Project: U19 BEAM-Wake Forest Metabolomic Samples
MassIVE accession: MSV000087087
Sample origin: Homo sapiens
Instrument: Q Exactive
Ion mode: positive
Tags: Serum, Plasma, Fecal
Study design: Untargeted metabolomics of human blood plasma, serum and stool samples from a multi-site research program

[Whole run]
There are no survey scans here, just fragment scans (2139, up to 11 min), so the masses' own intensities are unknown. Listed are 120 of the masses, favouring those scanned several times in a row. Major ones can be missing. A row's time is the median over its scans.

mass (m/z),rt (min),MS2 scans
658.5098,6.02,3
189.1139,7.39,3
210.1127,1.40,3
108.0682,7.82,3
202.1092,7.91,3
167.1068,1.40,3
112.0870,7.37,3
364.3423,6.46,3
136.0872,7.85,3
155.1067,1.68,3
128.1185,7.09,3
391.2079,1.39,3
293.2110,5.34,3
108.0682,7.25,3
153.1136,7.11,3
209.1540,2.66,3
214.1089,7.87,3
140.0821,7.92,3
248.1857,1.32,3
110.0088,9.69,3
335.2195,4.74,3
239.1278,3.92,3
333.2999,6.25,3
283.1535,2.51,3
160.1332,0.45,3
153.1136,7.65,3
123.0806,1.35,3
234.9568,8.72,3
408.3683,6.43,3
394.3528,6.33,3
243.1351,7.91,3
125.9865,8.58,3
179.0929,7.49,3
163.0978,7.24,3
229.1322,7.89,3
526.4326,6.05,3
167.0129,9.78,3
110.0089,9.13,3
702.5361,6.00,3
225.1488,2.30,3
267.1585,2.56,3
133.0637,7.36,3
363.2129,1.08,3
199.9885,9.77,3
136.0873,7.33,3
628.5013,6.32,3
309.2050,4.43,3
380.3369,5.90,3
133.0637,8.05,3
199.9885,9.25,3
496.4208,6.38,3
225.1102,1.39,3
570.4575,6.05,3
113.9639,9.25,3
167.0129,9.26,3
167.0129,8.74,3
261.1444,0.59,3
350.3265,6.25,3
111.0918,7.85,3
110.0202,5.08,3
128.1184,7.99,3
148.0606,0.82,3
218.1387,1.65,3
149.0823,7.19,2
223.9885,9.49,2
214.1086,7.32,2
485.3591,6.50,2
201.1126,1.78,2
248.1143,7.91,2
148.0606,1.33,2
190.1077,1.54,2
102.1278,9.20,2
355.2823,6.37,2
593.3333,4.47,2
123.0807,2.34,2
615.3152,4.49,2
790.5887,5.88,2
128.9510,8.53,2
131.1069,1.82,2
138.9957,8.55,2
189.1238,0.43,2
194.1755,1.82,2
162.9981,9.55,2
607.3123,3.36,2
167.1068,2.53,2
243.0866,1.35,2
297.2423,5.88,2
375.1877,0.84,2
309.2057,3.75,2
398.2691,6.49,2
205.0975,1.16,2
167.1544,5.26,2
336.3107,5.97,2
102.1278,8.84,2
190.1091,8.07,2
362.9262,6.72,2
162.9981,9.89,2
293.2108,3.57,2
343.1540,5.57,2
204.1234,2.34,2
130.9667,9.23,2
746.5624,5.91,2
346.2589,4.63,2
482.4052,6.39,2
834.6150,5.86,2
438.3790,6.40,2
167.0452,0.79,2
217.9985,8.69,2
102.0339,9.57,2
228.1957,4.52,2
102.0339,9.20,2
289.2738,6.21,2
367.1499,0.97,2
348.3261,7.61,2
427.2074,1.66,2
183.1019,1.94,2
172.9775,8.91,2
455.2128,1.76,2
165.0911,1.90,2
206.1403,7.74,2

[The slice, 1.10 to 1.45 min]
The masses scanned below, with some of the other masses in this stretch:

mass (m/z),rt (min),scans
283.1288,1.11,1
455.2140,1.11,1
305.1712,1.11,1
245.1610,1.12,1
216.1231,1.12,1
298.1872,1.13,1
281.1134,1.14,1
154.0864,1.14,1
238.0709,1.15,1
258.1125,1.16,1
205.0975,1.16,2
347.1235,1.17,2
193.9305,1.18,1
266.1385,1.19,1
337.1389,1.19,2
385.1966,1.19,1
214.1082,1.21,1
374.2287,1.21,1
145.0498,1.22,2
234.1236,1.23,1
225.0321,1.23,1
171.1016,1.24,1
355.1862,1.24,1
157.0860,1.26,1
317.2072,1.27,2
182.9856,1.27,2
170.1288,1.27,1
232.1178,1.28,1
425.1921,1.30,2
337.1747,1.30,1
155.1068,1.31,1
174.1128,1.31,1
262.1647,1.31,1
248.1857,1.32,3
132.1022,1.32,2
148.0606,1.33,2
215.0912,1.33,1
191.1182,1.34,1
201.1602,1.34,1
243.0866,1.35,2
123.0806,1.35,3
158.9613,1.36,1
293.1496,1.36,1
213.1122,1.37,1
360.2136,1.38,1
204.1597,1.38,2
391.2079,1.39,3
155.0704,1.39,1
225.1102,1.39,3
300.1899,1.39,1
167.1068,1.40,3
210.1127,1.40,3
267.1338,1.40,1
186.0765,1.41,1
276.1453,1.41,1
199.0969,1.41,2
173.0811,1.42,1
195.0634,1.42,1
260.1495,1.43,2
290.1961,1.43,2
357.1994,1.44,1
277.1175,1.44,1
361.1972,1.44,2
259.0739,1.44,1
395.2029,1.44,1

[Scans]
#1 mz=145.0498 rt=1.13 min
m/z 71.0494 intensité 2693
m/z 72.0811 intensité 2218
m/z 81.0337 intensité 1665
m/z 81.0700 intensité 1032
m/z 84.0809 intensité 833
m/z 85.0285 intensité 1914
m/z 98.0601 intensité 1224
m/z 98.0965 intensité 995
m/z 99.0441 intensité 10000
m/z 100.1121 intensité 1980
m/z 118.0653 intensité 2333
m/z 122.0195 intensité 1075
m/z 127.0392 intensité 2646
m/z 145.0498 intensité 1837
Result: Ion formula C6H9O4+; adduct and structure open.
Fragment ions:
- 71.0494 C4H7O+
- 81.0337 C5H5O+
- 85.0285 C4H5O2+
- 99.0441 C5H7O2+
- 127.0392 C6H7O3+
- 145.0498 precursor

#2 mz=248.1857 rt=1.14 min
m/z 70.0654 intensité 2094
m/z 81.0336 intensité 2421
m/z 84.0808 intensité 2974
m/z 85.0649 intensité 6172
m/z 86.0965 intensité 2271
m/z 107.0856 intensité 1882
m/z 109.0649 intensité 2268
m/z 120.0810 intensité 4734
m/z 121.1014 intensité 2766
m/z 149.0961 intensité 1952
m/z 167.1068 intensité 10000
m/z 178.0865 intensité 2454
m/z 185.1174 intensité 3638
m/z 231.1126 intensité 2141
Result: Best ion formula, uncertain: C12H26NO4+.
Fragment ions:
- 70.0654 C4H8N+
- 81.0336 C5H5O+
- 84.0808 C5H10N+
- 85.0649 C5H9O+
- 86.0965 C5H12N+
- 107.0856 C8H11+
- 109.0649 C7H9O+
- 120.0810 C8H10N+
- 121.1014 C9H13+
- 149.0961 C10H13O+
- 167.1068 C10H15O2+
- 185.1174 C10H17O3+
Possible structures for C12H22O4 [M+NH4]+ (probability):
- 10-ethoxy-10-oxodecanoic acid, CCOC(=O)CCCCCCCCC(=O)O, p=0.15
- CCOC(=O)C1C(C)(O)CCC(O)C1(C)C, p=0.04
- not listed, p=0.81

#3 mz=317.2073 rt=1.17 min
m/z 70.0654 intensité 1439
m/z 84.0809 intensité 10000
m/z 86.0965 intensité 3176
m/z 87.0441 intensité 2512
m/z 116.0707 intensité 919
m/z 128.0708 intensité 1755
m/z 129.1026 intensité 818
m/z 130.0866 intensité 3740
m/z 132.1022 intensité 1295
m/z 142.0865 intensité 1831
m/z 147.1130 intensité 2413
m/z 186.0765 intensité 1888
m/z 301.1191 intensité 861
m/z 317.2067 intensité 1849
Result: Ion C15H29N2O5+, likely [M+H]+ of C15H28N2O5; structure open. Likely class: Carboxylic acids and derivatives.
Fragment ions:
- 70.0654 C4H8N+
- 84.0809 C5H10N+
- 86.0965 C5H12N+
- 87.0441 C4H7O2+
- 116.0707 C5H10NO2+
- 128.0708 C6H10NO2+
- 129.1026 C6H13N2O+
- 130.0866 C6H12NO2+
- 132.1022 C6H14NO2+
- 142.0865 C7H12NO2+
- 147.1130 C6H15N2O2+
- 186.0765 C8H12NO4+
- 317.2067 precursor
Possible structures for C15H28N2O5 [M+H]+ (probability):
- 9-[[(5S)-5-amino-5-carboxypentyl]amino]-9-oxononanoic acid, NC(CCCCNC(=O)CCCCCCCC(=O)O)C(=O)O, p=0.13
- 9-[[(1S)-5-amino-1-carboxypentyl]amino]-9-oxononanoic acid, NCCCCC(NC(=O)CCCCCCCC(=O)O)C(=O)O (in silico), p=0.04
- not listed, p=0.83

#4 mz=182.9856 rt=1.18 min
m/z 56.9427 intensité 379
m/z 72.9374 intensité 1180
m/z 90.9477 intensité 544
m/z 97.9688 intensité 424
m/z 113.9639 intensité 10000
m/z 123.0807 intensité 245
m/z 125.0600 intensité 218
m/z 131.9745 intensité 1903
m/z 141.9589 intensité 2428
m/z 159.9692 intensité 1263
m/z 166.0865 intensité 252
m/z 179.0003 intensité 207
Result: Reads as inorganic or metal-containing ion.

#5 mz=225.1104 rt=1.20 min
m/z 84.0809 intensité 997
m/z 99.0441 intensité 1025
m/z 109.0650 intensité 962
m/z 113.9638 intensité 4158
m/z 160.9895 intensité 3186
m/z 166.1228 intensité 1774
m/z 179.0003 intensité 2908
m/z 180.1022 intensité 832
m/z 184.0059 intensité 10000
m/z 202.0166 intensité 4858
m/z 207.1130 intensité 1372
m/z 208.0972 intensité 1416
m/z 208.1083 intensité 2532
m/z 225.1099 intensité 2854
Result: Best ion formula, uncertain: C10H18NaO4+. This scan alone may not settle the call. Some main peaks are unassigned, so the spectrum may be mixed.

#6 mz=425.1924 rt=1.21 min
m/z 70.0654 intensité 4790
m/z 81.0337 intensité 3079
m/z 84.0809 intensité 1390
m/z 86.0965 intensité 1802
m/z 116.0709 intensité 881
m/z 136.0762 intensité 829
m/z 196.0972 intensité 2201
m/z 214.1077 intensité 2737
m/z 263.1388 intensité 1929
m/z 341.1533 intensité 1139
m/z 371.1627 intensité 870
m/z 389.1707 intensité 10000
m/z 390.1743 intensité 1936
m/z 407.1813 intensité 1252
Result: Ion C20H29N2O8+, likely [M+H]+ of C20H28N2O8; structure open.
Fragment ions:
- 70.0654 C4H8N+
- 81.0337 C5H5O+
- 84.0809 C5H10N+
- 86.0965 C5H12N+
- 116.0709 C5H10NO2+
- 136.0762 C8H10NO+
- 196.0972 C10H14NO3+
- 214.1077 C10H16NO4+
- 263.1388 C14H19N2O3+
- 389.1707 C20H25N2O6+
- 407.1813 C20H27N2O7+
Possible structures for C20H28N2O8 [M+H]+ (probability):
- O=C(O)C(Cc1ccccc1)NC(=O)C1CCCN1CC(=O)C(O)C(O)C(O)CO (in silico), p=0.10
- O=C(O)C(Cc1ccccc1)NC(=O)C1CCCN1CC1(O)OC(CO)C(O)C1O (in silico), p=0.09
- not listed, p=0.81

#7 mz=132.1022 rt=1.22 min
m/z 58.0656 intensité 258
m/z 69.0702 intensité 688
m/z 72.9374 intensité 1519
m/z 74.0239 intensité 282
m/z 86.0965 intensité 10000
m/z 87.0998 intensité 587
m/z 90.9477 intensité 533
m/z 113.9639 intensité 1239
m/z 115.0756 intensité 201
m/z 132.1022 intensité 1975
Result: Ion formula C6H14NO2+; adduct and structure open. May be an in-source fragment.
Fragment ions:
- 69.0702 C5H9+
- 86.0965 C5H12N+
- 132.1022 precursor

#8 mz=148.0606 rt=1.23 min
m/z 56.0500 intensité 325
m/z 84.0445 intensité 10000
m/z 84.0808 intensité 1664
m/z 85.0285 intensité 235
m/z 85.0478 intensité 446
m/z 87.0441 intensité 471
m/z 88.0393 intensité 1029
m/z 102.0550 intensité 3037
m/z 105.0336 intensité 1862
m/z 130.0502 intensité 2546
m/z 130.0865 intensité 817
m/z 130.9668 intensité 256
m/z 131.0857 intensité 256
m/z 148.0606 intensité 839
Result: [M+H]+ of C5H9NO4. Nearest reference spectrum glutamic acid, NC(CCC(=O)O)C(=O)O; the fit is partial, so an isomer is as likely.
Fragment ions:
- 56.0500 C3H6N+
- 84.0445 C4H6NO+
- 85.0285 C4H5O2+
- 102.0550 C4H8NO2+
- 130.0502 C5H8NO3+
- 148.0606 precursor

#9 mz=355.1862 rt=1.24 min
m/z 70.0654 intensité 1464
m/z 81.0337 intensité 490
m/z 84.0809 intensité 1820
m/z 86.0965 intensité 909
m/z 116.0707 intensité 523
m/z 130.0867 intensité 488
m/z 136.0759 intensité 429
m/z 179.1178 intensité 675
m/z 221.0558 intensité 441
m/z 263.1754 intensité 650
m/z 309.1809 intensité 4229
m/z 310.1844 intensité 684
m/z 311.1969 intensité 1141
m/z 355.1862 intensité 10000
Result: Ion formula C17H27N2O6+; adduct and structure open.
Fragment ions:
- 70.0654 C4H8N+
- 81.0337 C5H5O+
- 84.0809 C5H10N+
- 86.0965 C5H12N+
- 116.0707 C5H10NO2+
- 130.0867 C6H12NO2+
- 136.0759 C8H10NO+
- 179.1178 C10H15N2O+
- 263.1754 C15H23N2O2+
- 309.1809 C16H25N2O4+
- 311.1969 C16H27N2O4+
- 355.1862 precursor

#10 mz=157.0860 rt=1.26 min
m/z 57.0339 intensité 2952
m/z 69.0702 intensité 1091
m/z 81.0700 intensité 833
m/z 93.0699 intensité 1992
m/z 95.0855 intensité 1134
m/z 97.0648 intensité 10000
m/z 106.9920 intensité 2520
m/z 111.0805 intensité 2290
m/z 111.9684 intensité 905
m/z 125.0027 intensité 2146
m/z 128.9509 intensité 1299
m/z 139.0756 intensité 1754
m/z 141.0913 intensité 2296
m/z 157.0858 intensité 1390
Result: Ion formula C8H13O3+; adduct and structure open.
Fragment ions:
- 57.0339 C3H5O+
- 69.0702 C5H9+
- 81.0700 C6H9+
- 93.0699 C7H9+
- 95.0855 C7H11+
- 97.0648 C6H9O+
- 111.0805 C7H11O+
- 139.0756 C8H11O2+
- 157.0858 precursor

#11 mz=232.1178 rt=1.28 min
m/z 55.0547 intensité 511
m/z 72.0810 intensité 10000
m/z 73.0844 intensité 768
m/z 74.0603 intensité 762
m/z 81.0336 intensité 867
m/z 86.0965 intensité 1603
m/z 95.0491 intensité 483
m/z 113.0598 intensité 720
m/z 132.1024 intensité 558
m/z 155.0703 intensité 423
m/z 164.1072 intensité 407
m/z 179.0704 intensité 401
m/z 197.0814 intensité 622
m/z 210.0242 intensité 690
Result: Ion formula C10H18NO5+; adduct and structure open. Likely class: Carboxylic acids and derivatives.
Fragment ions:
- 55.0547 C4H7+
- 72.0810 C4H10N+
- 74.0603 C3H8NO+
- 81.0336 C5H5O+
- 86.0965 C5H12N+
- 95.0491 C6H7O+
- 113.0598 C6H9O2+
- 132.1024 C6H14NO2+
- 155.0703 C8H11O3+
- 179.0704 C10H11O3+
- 197.0814 C10H13O4+

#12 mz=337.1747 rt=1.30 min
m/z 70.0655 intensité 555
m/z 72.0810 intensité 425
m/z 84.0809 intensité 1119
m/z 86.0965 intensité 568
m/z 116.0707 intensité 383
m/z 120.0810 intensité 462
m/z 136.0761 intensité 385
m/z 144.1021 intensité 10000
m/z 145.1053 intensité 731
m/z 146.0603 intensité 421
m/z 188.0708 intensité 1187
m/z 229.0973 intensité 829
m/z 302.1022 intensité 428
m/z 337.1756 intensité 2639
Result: Ion C17H25N2O5+; neutral C17H24N2O5, RDBE 7; structure open.
Fragment ions:
- 70.0655 C4H8N+
- 72.0810 C4H10N+
- 84.0809 C5H10N+
- 86.0965 C5H12N+
- 120.0810 C8H10N+
- 144.1021 C7H14NO2+
- 146.0603 C9H8NO+
- 188.0708 C11H10NO2+
- 337.1756 precursor

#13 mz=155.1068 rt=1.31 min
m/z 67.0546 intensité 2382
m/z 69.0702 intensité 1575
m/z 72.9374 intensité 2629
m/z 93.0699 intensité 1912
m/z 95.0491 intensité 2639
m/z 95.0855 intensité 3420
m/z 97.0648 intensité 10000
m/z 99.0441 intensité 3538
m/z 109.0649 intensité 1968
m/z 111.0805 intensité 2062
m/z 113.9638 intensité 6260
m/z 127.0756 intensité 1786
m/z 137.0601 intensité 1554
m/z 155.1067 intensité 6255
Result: Ion C9H15O2+, likely [M+H]+ of C9H14O2; structure open.
Fragment ions:
- 67.0546 C5H7+
- 69.0702 C5H9+
- 93.0699 C7H9+
- 95.0491 C6H7O+
- 95.0855 C7H11+
- 97.0648 C6H9O+
- 99.0441 C5H7O2+
- 109.0649 C7H9O+
- 111.0805 C7H11O+
- 127.0756 C7H11O2+
- 155.1067 precursor
Possible structures for C9H14O2 [M+H]+ (probability):
- 4-methyloct-3-ene-2,7-dione, CC(=O)C=C(C)CCC(C)=O, p=0.06
- 3-methyloct-3-ene-2,7-dione, CC(=O)CCC=C(C)C(C)=O, p=0.06
- not listed, p=0.88

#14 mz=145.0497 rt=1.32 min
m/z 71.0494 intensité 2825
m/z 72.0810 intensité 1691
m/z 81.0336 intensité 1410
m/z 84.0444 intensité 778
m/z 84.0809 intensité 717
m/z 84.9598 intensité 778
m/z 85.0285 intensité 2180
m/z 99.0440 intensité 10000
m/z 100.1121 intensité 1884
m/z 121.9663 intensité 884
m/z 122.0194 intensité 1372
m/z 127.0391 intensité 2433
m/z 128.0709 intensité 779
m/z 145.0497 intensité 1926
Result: Ion formula C6H9O4+; adduct and structure open.
Fragment ions:
- 71.0494 C4H7O+
- 81.0336 C5H5O+
- 85.0285 C4H5O2+
- 99.0440 C5H7O2+
- 127.0391 C6H7O3+
- 145.0497 precursor

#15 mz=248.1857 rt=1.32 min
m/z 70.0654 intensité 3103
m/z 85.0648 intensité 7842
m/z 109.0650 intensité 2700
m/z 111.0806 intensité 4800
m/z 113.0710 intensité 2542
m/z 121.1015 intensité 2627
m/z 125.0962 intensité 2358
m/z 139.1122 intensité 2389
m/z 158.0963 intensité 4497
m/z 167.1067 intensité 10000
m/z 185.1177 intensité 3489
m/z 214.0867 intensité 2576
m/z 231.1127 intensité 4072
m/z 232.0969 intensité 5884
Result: Ion formula C12H26NO4+; adduct and structure open.
Fragment ions:
- 85.0648 C5H9O+
- 109.0650 C7H9O+
- 111.0806 C7H11O+
- 121.1015 C9H13+
- 125.0962 C8H13O+
- 139.1122 C9H15O+
- 167.1067 C10H15O2+
- 185.1177 C10H17O3+

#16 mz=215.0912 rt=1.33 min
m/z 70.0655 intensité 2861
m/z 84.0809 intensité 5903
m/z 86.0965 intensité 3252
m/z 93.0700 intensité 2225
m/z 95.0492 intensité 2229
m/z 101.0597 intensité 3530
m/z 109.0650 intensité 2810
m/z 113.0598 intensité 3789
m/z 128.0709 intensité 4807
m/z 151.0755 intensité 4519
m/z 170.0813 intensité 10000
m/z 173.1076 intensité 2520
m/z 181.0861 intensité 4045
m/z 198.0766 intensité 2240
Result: Neutral losses: CH2O2 + H2O to 151.0755. Small ions: 170.0813 C8H12NO3+, 113.0598 C6H9O2+, 109.0650 C7H9O+, 101.0597 C5H9O2+, 95.0492 C6H7O+, 93.0700 C7H9+, 84.0809 C5H10N+, 70.0655 C4H8N+. Commonly read as 84.0809 (lysine or pipecolate immonium), 70.0655 (proline immonium), though other structures fit. No formula scored well. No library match.

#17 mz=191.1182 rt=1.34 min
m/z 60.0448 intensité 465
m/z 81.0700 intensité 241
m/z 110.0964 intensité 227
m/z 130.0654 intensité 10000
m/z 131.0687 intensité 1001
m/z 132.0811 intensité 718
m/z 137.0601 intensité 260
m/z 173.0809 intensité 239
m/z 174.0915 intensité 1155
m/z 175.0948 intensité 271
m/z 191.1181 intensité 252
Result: [M+H]+ of C11H14N2O, probably Tryptophanol, NC(CO)Cc1c[nH]c2ccccc12.
Fragment ions:
- 60.0448 C2H6NO+
- 130.0654 C9H8N+ indolylmethyl (quinolinium)
- 132.0811 C9H10N+
- 174.0915 C11H12NO+
- 191.1181 precursor
Possible structures for C11H14N2O [M+H]+ (probability):
- Tryptophanol, NC(CO)Cc1c[nH]c2ccccc12, p=0.72
- not listed, p=0.28

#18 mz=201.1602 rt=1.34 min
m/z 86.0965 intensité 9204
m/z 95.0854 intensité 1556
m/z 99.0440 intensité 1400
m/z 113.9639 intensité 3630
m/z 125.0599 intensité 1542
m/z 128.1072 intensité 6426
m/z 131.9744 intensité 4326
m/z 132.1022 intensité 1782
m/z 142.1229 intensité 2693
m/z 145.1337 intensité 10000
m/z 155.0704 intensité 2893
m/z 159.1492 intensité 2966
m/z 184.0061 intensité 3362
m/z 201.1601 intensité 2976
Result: Ion C10H21N2O2+, likely [M+H]+ of C10H20N2O2; structure open.
Fragment ions:
- 86.0965 C5H12N+
- 95.0854 C7H11+
- 99.0440 C5H7O2+
- 128.1072 C7H14NO+
- 132.1022 C6H14NO2+
- 142.1229 C8H16NO+
- 145.1337 C7H17N2O+
- 159.1492 C8H19N2O+
- 201.1601 precursor
Possible structures for C10H20N2O2 [M+H]+ (probability):
- CCC(=O)NCCCCCNC(C)=O (in silico), p=0.13
- not listed, p=0.87

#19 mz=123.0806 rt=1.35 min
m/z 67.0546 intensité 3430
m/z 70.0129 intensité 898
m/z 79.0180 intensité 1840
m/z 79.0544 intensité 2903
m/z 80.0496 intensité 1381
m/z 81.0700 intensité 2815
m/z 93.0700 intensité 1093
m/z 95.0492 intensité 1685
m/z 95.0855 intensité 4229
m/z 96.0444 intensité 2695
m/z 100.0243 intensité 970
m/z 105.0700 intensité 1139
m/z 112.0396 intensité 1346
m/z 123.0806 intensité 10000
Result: Ion C8H11O+, likely [M+H]+ of C8H10O; structure open.
Fragment ions:
- 67.0546 C5H7+
- 79.0180 C5H3O+
- 79.0544 C6H7+
- 81.0700 C6H9+
- 93.0700 C7H9+
- 95.0492 C6H7O+
- 95.0855 C7H11+
- 105.0700 C8H9+
- 123.0806 precursor

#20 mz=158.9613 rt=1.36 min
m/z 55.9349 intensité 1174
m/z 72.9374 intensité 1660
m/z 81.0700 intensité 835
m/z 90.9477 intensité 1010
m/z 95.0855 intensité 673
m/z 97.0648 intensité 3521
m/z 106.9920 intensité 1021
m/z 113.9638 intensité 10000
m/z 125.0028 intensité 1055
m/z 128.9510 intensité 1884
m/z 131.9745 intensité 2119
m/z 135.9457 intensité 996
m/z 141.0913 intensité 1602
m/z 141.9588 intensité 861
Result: Reads as salt cluster ion.

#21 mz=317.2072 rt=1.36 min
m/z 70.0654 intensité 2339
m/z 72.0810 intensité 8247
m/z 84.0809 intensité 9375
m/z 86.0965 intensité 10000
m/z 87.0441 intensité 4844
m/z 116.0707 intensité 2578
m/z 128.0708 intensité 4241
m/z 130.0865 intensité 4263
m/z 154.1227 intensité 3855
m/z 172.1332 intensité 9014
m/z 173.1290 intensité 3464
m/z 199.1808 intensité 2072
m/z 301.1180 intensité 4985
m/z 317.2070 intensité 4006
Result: Ion C15H29N2O5+, likely [M+H]+ of C15H28N2O5; structure open.
Fragment ions:
- 70.0654 C4H8N+
- 72.0810 C4H10N+
- 84.0809 C5H10N+
- 86.0965 C5H12N+
- 87.0441 C4H7O2+
- 116.0707 C5H10NO2+
- 128.0708 C6H10NO2+
- 130.0865 C6H12NO2+
- 154.1227 C9H16NO+
- 172.1332 C9H18NO2+
- 173.1290 C8H17N2O2+
- 199.1808 C11H23N2O+
- 317.2070 precursor

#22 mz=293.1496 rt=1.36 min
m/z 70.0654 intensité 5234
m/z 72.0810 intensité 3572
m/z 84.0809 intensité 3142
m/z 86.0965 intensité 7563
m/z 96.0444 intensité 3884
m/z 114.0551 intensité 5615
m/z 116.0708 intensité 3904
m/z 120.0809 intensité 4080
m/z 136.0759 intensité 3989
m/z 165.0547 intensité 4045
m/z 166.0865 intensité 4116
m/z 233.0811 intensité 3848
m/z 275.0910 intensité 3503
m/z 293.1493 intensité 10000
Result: Best ion formula, uncertain: C15H21N2O4+.
Fragment ions:
- 70.0654 C4H8N+
- 72.0810 C4H10N+
- 84.0809 C5H10N+
- 86.0965 C5H12N+
- 96.0444 C5H6NO+
- 114.0551 C5H8NO2+
- 116.0708 C5H10NO2+
- 120.0809 C8H10N+
- 136.0759 C8H10NO+
- 165.0547 C9H9O3+
- 166.0865 C9H12NO2+
- 233.0811 C13H13O4+
- 293.1493 precursor

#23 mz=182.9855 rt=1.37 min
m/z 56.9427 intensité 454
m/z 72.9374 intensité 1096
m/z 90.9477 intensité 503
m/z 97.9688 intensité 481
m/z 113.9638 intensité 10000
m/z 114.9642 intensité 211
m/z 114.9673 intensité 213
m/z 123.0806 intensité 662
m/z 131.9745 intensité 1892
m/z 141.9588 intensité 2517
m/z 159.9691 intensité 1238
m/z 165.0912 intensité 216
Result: Reads as inorganic or metal-containing ion.

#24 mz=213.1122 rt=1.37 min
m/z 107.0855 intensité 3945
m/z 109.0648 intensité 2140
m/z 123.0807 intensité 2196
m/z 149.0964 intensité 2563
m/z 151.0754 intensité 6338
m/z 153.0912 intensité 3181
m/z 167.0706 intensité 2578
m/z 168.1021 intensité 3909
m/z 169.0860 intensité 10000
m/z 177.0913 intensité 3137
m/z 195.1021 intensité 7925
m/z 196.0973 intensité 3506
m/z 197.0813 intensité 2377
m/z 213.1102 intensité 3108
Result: Level 4: C11H17O4+.
Fragment ions:
- 107.0855 C8H11+
- 109.0648 C7H9O+
- 123.0807 C8H11O+
- 149.0964 C10H13O+
- 151.0754 C9H11O2+
- 153.0912 C9H13O2+
- 167.0706 C9H11O3+
- 169.0860 C9H13O3+
- 177.0913 C11H13O2+
- 195.1021 C11H15O3+
- 197.0813 C10H13O4+
- 213.1102 precursor

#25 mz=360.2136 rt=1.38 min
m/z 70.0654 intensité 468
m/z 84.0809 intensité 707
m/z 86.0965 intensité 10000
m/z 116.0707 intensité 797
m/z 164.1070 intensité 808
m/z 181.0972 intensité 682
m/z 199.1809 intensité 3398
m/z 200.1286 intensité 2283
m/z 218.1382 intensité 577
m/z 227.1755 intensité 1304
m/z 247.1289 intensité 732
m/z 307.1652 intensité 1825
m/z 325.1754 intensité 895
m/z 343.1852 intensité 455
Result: Tentatively Leu-Leu-Asp, CC(C)CC(N)C(=O)NC(CC(C)C)C(=O)NC(CC(=O)O)C(=O)O or a related isomer (C16H29N3O6, [M+H]+).
Fragment ions:
- 70.0654 C4H8N+
- 84.0809 C5H10N+
- 86.0965 C5H12N+
- 116.0707 C5H10NO2+
- 164.1070 C10H14NO+
- 181.0972 C9H13N2O2+
- 199.1809 C11H23N2O+
- 200.1286 C10H18NO3+
- 218.1382 C10H20NO4+
- 227.1755 C12H23N2O2+
- 247.1289 C10H19N2O5+
- 307.1652 C16H23N2O4+
- 325.1754 C16H25N2O5+
Possible structures for C16H29N3O6 [M+H]+ (probability):
- Leu-Leu-Asp, CC(C)CC(N)C(=O)NC(CC(C)C)C(=O)NC(CC(=O)O)C(=O)O, p=0.30
- Leu-Ile-Asp, CCC(C)C(NC(=O)C(N)CC(C)C)C(=O)NC(CC(=O)O)C(=O)O, p=0.07
- Ile-Leu-Asp, CCC(C)C(N)C(=O)NC(CC(C)C)C(=O)NC(CC(=O)O)C(=O)O, p=0.05
- Ile-Ile-Asp, CCC(C)C(N)C(=O)NC(C(=O)NC(CC(=O)O)C(=O)O)C(C)CC, p=0.05
- not listed, p=0.53

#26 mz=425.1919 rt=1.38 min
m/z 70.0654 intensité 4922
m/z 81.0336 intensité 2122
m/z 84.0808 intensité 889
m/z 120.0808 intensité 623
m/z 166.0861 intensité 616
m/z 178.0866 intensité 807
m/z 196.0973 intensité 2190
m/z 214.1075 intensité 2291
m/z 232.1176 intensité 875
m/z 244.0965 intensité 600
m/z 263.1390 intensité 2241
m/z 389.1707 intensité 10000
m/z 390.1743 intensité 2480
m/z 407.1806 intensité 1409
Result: Ion C20H29N2O8+, likely [M+H]+ of C20H28N2O8; structure open. Likely class: Carboxylic acids and derivatives.
Fragment ions:
- 70.0654 C4H8N+
- 81.0336 C5H5O+
- 84.0808 C5H10N+
- 120.0808 C8H10N+
- 166.0861 C9H12NO2+
- 178.0866 C10H12NO2+
- 196.0973 C10H14NO3+
- 214.1075 C10H16NO4+
- 232.1176 C10H18NO5+
- 244.0965 C14H14NO3+
- 263.1390 C14H19N2O3+
- 389.1707 C20H25N2O6+
- 407.1806 C20H27N2O7+
Possible structures for C20H28N2O8 [M+H]+ (probability):
- O=C(O)C(Cc1ccccc1)NC(=O)C1CCCN1CC(=O)C(O)C(O)C(O)CO (in silico), p=0.10
- O=C(O)C(Cc1ccccc1)NC(=O)C1CCCN1CC1(O)OC(CO)C(O)C1O (in silico), p=0.09
- not listed, p=0.81

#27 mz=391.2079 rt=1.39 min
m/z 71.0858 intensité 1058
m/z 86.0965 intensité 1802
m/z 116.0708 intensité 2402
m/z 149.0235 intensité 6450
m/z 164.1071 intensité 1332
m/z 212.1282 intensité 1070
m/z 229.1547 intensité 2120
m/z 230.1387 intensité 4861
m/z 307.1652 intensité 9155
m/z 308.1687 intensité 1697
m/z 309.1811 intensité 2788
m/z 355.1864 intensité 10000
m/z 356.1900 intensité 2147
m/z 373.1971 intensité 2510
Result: Ion C17H31N2O8+, likely [M+H]+ of C17H30N2O8; structure open. This scan alone may not settle the call.
Fragment ions:
- 71.0858 C5H11+
- 86.0965 C5H12N+
- 116.0708 C5H10NO2+
- 149.0235 C8H5O3+
- 164.1071 C10H14NO+
- 212.1282 C11H18NO3+
- 229.1547 C11H21N2O3+
- 230.1387 C11H20NO4+
- 307.1652 C16H23N2O4+
- 309.1811 C16H25N2O4+
- 355.1864 C17H27N2O6+
- 373.1971 C17H29N2O7+
Possible structures for C17H30N2O8 [M+H]+ (probability):
- CC(C)CC(NCC(=O)C(O)C(O)C(O)CO)C(=O)N1CCCC1C(=O)O (in silico), p=0.12
- not listed, p=0.88

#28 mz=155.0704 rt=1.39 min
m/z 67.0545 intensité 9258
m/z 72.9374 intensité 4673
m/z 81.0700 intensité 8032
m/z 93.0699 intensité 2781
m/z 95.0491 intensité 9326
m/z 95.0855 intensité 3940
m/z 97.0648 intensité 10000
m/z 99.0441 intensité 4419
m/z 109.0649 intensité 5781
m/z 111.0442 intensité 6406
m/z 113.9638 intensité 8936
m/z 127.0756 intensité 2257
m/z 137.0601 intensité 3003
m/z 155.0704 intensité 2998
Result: Ion formula C8H11O3+; adduct and structure open.
Fragment ions:
- 67.0545 C5H7+
- 81.0700 C6H9+
- 93.0699 C7H9+
- 95.0491 C6H7O+
- 97.0648 C6H9O+
- 99.0441 C5H7O2+
- 109.0649 C7H9O+
- 111.0442 C6H7O2+
- 127.0756 C7H11O2+
- 137.0601 C8H9O2+
- 155.0704 precursor

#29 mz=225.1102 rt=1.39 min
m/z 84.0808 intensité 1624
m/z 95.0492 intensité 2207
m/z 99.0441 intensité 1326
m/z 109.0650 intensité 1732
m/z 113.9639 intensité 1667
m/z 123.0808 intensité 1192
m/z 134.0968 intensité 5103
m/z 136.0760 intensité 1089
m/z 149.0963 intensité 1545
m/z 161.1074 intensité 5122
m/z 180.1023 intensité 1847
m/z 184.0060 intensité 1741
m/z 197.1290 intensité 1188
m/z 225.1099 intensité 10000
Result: Small ions: 161.1074 C10H13N2+, 134.0968 C9H12N+, 99.0441 C5H7O2+, 95.0492 C6H7O+, 84.0808 C5H10N+. Commonly read as 84.0808 (lysine or pipecolate immonium), though other structures fit. No formula scored well. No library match.

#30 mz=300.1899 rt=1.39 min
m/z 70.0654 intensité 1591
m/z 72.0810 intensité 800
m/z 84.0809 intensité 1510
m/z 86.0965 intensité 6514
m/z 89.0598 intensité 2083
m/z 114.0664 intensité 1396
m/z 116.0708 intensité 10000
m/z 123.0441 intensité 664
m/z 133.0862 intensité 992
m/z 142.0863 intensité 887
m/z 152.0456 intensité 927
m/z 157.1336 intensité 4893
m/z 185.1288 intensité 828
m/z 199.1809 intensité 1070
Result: Small ions: 157.1336 C8H17N2O+, 142.0863 C7H12NO2+, 133.0862 C6H13O3+, 123.0441 C7H7O2+, 116.0708 C5H10NO2+, 89.0598 C4H9O2+, 86.0965 C5H12N+, 84.0809 C5H10N+, 72.0810 C4H10N+, 70.0654 C4H8N+. Commonly read as 89.0598 (polyethylene glycol unit), 86.0965 (leucine or isoleucine immonium), 84.0809 (lysine or pipecolate immonium), though other structures fit. No formula scored well. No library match.

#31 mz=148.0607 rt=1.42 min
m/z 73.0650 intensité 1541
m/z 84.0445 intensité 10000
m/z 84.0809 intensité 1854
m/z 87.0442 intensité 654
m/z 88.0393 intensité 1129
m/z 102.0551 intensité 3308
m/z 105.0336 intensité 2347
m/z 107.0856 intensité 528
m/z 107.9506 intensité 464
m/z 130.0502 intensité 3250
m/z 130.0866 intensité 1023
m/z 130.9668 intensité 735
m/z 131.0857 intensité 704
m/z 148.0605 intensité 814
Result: [M+H]+ of C5H9NO4, probably glutamic acid, NC(CCC(=O)O)C(=O)O.
Fragment ions:
- 73.0650 C4H9O+
- 84.0445 C4H6NO+
- 87.0442 C4H7O2+
- 88.0393 C3H6NO2+
- 102.0551 C4H8NO2+
- 130.0502 C5H8NO3+
- 148.0605 precursor
Possible structures for C5H9NO4 [M+H]+ (probability):
- glutamic acid, NC(CCC(=O)O)C(=O)O, p=0.89
- not listed, p=0.11

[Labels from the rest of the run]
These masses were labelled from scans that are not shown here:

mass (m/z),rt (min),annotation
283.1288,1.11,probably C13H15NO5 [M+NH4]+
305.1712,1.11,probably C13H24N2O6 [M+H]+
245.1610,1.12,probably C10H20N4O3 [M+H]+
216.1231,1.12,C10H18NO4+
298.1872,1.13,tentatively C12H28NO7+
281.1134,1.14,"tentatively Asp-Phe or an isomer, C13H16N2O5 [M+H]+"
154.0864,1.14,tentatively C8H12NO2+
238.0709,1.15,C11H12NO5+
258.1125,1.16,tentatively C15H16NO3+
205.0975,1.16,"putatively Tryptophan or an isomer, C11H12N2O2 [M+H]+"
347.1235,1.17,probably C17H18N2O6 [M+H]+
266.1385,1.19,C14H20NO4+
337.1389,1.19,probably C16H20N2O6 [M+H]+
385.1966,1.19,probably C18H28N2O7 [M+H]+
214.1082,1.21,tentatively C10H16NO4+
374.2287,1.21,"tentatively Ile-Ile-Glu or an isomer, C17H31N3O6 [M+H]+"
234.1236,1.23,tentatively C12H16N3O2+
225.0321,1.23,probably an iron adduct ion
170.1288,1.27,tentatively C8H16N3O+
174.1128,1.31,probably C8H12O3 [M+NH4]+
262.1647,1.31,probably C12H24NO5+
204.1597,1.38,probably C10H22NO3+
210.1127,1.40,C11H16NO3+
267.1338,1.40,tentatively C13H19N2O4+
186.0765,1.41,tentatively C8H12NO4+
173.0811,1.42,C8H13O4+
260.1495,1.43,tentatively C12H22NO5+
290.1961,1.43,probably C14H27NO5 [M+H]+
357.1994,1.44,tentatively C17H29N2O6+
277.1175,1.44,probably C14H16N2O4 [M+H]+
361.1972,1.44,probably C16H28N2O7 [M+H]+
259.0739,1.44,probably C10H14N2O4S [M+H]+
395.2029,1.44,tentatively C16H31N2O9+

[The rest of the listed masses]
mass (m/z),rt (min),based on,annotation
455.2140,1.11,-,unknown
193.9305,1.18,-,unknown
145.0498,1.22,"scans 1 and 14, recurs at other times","C6H9O4+ (perhaps background, or a peak's tail)"
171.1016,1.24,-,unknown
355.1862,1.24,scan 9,C17H27N2O6+
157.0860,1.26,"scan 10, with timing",probably [M+H]+ of the molecule that gives 174.1128 (C8H12O3)
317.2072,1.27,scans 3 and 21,probably C15H28N2O5 [M+H]+
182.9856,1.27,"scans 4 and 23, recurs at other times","probably an inorganic or metal-containing ion (perhaps background, or a peak's tail)"
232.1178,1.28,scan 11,C10H18NO5+
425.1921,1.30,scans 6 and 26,probably C20H28N2O8 [M+H]+
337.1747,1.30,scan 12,C17H25N2O5+
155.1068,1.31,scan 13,probably C9H14O2 [M+H]+
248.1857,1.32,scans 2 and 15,tentatively C12H26NO4+
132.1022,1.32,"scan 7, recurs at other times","C6H14NO2+ (perhaps background, or a peak's tail)"
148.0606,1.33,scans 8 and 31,"likely glutamic acid, C5H9NO4 [M+H]+"
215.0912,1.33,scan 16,unknown
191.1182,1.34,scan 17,"likely Tryptophanol, C11H14N2O [M+H]+"
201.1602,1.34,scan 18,probably C10H20N2O2 [M+H]+
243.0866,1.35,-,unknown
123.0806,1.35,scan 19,probably C8H10O [M+H]+
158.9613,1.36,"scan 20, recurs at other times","probably a salt cluster ion (perhaps background, or a peak's tail)"
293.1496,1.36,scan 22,tentatively C15H21N2O4+
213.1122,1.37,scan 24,C11H17O4+
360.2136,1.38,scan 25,"tentatively Leu-Leu-Asp or an isomer, C16H29N3O6 [M+H]+"
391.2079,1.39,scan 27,probably C17H30N2O8 [M+H]+
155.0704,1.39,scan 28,C8H11O3+
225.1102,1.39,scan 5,tentatively C10H18NaO4+ (the spectrum may be mixed)
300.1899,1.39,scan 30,unknown
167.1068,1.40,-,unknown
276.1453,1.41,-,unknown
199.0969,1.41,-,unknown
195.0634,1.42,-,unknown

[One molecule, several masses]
- At 1.31 min, 2 masses probably come from one molecule, C8H12O3: 174.1128 [M+NH4]+ and 157.0860 [M+H]+.